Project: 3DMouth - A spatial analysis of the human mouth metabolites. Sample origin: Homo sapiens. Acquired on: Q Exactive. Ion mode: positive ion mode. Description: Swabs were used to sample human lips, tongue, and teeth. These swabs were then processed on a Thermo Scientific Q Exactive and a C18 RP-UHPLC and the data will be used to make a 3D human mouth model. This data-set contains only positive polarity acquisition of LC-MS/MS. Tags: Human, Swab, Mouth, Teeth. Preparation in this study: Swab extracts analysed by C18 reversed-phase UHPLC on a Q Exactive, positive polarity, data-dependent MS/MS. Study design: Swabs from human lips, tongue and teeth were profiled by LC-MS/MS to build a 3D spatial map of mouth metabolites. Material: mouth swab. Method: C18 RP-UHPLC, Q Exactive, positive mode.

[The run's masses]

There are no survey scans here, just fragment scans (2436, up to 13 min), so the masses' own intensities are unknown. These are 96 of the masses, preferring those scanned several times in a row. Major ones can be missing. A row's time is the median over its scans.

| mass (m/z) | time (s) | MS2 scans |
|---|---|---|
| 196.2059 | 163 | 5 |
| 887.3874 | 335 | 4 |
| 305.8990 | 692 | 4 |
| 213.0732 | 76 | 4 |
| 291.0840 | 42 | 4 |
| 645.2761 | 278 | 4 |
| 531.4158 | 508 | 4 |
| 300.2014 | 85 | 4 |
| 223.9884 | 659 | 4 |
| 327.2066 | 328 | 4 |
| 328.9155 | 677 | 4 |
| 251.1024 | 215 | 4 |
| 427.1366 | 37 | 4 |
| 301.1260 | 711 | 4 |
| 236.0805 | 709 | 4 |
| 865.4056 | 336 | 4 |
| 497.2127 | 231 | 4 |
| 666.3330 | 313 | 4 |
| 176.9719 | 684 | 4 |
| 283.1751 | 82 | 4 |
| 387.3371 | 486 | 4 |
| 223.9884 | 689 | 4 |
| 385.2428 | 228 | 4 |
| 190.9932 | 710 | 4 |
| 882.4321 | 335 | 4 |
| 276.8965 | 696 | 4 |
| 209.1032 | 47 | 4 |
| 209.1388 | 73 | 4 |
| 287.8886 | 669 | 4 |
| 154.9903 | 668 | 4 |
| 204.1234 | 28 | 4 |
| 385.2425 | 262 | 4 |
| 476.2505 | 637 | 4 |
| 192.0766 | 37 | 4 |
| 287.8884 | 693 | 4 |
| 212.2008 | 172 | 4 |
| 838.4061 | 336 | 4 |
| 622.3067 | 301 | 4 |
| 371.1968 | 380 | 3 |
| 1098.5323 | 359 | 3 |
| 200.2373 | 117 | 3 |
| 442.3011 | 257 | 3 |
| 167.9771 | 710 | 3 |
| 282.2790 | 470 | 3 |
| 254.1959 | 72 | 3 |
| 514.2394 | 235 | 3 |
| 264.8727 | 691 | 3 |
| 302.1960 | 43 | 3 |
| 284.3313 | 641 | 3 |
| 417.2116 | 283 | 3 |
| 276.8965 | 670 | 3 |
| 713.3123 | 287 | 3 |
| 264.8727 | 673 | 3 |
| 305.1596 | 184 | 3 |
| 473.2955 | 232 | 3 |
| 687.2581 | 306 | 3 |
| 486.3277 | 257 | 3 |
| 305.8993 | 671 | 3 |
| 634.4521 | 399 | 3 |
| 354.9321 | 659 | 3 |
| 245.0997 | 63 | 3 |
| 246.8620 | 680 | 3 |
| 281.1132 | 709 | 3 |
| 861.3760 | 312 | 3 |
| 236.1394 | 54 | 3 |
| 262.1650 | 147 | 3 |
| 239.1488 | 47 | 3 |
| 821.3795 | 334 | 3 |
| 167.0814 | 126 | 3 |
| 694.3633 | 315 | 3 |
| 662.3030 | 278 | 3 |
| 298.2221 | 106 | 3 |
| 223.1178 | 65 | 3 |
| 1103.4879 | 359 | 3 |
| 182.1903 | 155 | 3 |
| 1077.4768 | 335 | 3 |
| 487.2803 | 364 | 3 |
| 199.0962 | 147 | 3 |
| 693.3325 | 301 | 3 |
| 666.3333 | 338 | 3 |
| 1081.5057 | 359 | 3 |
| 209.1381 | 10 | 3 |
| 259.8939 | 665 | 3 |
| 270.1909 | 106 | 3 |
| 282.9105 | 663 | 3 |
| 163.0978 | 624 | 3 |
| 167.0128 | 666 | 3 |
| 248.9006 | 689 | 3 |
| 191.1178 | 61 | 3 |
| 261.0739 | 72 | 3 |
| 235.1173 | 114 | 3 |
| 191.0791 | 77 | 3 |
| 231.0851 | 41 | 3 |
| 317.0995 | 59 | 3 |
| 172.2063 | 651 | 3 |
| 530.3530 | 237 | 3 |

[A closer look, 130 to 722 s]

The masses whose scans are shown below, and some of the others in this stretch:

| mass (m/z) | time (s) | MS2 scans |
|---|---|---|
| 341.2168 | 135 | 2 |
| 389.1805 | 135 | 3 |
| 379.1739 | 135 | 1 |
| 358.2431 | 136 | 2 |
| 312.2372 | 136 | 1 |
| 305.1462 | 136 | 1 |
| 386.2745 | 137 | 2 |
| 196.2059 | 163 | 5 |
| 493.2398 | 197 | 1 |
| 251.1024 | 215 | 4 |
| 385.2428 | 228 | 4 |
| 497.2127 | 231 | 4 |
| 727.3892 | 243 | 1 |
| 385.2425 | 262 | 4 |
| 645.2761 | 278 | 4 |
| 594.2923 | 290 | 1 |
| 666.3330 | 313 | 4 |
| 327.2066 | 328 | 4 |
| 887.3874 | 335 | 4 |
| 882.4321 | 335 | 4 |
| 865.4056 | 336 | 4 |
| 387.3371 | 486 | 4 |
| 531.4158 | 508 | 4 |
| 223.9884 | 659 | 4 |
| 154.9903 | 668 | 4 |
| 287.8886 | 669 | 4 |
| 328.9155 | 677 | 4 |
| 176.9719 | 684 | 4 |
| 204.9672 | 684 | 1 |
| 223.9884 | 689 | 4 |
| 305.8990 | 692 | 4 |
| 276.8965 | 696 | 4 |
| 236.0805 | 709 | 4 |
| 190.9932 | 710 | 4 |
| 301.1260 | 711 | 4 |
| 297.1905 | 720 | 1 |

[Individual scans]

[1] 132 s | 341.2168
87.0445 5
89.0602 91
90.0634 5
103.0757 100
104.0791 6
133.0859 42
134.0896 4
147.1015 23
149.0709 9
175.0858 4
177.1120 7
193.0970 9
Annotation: Tentatively COCCOCCOCCOCCOCCOCCOCCO or a related isomer (C15H32O8, [M+H]+). Likely class: Organooxygen compounds.
Structure candidates for C15H32O8 [M+H]+, most likely first: COCCOCCOCCOCCOCCOCCOCCO 0.40; not listed 0.60

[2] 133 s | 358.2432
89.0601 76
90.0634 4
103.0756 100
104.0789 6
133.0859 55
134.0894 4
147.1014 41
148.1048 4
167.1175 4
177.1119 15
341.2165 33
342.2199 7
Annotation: Losses from the precursor: NH3 to 341.2165. Likely COCCOCCOCCOCCOCCOCCOCCO (C15H32O8, [M+NH4]+).
Structure candidates for C15H32O8 [M+NH4]+, most likely first: COCCOCCOCCOCCOCCOCCOCCO 0.76; not listed 0.24

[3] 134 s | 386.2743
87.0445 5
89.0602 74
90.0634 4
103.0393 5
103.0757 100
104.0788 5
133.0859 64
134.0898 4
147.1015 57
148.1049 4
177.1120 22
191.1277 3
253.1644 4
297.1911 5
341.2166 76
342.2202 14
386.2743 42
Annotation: Losses from the precursor: C2H7N to 341.2166. Tentative composition C17H40NO8+.

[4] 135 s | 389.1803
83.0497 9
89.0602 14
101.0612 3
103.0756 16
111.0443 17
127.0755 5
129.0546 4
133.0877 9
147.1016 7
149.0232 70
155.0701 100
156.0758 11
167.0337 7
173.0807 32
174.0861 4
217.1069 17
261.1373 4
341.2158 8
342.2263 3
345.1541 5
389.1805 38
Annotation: Tentatively 1,4,7,14,17-pentaoxacyclotricosane-8,13,18,23-tetrone, O=C1CCCCC(=O)OCCOC(=O)CCCCC(=O)OCCOCCO1 (C18H28O9, [M+H]+).
Structure candidates for C18H28O9 [M+H]+, most likely first: 1,4,7,14,17-pentaoxacyclotricosane-8,13,18,23-tetrone, O=C1CCCCC(=O)OCCOC(=O)CCCCC(=O)OCCOCCO1 0.63; not listed 0.37

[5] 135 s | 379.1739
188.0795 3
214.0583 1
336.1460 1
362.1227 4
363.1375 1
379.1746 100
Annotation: Comes out with scan 2, and the two masses fit one molecule, C15H32O8, as [M+NH4]+ there and [M+K]+ here. So this ion is probably C15H32KO8+.

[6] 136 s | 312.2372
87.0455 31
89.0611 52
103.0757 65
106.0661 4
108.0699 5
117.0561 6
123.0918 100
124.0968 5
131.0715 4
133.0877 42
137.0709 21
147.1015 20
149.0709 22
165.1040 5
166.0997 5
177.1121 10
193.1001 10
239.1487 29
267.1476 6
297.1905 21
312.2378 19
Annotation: Fragments with one fitting formula: 123.0918 C7H11N2+, 89.0611 C4H9O2+, 87.0455 C4H7O2+. No confident formula. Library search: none.

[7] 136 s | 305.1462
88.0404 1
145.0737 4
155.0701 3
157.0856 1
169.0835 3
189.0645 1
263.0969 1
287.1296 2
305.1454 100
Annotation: Tentative composition C14H22N2NaO4+. Another ion of the same compound would help confirm this.

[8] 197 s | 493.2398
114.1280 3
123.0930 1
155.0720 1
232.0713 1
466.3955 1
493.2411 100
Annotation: Tentative composition C21H42KO10+. Another ion of the same compound would help confirm this.

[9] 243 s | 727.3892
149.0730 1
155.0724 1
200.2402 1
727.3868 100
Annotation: Tentative composition C32H64KO15+. Another ion of the same compound would help confirm this.

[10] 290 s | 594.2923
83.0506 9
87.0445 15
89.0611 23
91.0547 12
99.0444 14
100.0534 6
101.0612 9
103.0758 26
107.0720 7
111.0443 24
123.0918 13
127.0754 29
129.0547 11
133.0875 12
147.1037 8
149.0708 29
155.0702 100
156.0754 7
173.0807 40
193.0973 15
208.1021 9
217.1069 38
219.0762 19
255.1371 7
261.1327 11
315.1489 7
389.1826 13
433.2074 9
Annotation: Fragments with one fitting formula: 123.0918 C7H11N2+, 91.0547 C7H7+, 89.0611 C4H9O2+, 87.0445 C4H7O2+, 83.0506 C5H7O+. No confident formula. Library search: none.

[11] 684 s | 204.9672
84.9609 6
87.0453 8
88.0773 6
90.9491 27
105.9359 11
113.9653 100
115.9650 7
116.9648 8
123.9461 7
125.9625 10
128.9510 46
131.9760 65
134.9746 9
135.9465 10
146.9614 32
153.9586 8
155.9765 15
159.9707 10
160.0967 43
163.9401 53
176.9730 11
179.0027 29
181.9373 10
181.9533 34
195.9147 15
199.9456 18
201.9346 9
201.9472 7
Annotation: Reads as inorganic or metal-containing ion.

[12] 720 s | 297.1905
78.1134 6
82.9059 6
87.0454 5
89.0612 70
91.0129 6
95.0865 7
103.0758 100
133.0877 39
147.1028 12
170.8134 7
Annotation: Tentatively hexaethylene glycol monomethyl ether, COCCOCCOCCOCCOCCOCCO or a related isomer (C13H28O7, [M+H]+). Likely class: Organooxygen compounds.
Structure candidates for C13H28O7 [M+H]+, most likely first: hexaethylene glycol monomethyl ether, COCCOCCOCCOCCOCCOCCO 0.44; not listed 0.56

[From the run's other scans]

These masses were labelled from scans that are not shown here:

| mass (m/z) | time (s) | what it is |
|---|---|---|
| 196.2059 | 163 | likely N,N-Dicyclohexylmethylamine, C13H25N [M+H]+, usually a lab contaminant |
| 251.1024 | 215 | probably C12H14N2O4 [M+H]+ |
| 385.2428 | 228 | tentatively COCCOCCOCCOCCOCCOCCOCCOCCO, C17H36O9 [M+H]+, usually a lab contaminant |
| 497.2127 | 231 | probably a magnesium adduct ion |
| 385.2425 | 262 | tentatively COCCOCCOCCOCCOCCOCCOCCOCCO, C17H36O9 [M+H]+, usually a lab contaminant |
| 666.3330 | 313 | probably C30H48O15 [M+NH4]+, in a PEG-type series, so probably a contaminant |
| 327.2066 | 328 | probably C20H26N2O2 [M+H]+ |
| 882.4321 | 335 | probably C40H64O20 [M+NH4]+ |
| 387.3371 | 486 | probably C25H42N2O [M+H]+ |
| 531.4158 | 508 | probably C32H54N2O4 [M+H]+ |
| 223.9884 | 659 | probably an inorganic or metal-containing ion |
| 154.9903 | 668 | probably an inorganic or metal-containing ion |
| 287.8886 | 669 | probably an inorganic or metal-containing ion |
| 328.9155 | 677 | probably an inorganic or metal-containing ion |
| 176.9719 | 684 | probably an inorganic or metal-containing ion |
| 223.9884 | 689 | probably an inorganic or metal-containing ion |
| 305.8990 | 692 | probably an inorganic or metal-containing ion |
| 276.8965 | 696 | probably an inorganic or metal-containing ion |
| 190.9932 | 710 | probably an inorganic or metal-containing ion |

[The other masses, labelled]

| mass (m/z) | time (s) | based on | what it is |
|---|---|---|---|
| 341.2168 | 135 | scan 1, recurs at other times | tentatively COCCOCCOCCOCCOCCOCCOCCO or an isomer, C15H32O8 [M+H]+, usually a lab contaminant (perhaps background, or a peak's tail) |
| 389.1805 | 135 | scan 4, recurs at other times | tentatively 1,4,7,14,17-pentaoxacyclotricosane-8,13,18,23-tetrone, C18H28O9 [M+H]+, usually a lab contaminant (perhaps background, or a peak's tail) |
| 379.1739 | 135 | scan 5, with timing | probably [M+K]+ of the molecule that gives 358.2431 (likely COCCOCCOCCOCCOCCOCCOCCO), usually a lab contaminant |
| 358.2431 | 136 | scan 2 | likely COCCOCCOCCOCCOCCOCCOCCO, C15H32O8 [M+NH4]+, usually a lab contaminant |
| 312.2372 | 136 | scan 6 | no label |
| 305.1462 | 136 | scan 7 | tentatively C14H22N2NaO4+ |
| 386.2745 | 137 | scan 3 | tentatively C17H40NO8+, in a PEG-type series, so probably a contaminant |
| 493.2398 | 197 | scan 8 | tentatively C21H42KO10+ |
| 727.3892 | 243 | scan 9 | tentatively C32H64KO15+, in a PEG-type series, so probably a contaminant |
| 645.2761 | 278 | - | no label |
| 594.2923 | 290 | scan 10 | no label |
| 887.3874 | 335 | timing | probably [M+Na]+ of the molecule that gives 882.4321 (C40H64O20) |
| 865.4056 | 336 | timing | probably [M+H]+ of the molecule that gives 882.4321 (C40H64O20) |
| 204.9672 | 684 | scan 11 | probably an inorganic or metal-containing ion |
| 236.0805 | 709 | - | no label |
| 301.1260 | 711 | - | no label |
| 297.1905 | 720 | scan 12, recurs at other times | tentatively hexaethylene glycol monomethyl ether or an isomer, C13H28O7 [M+H]+, usually a lab contaminant (perhaps background, or a peak's tail) |

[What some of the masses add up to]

- At 136 s, 2 masses probably come from one molecule, likely COCCOCCOCCOCCOCCOCCOCCO (C15H32O8), usually a lab contaminant: 358.2431 [M+NH4]+ and 379.1739 [M+K]+.
- At 335 s, 3 masses probably come from one molecule, C40H64O20: 882.4321 [M+NH4]+, 865.4056 [M+H]+ and 887.3874 [M+Na]+.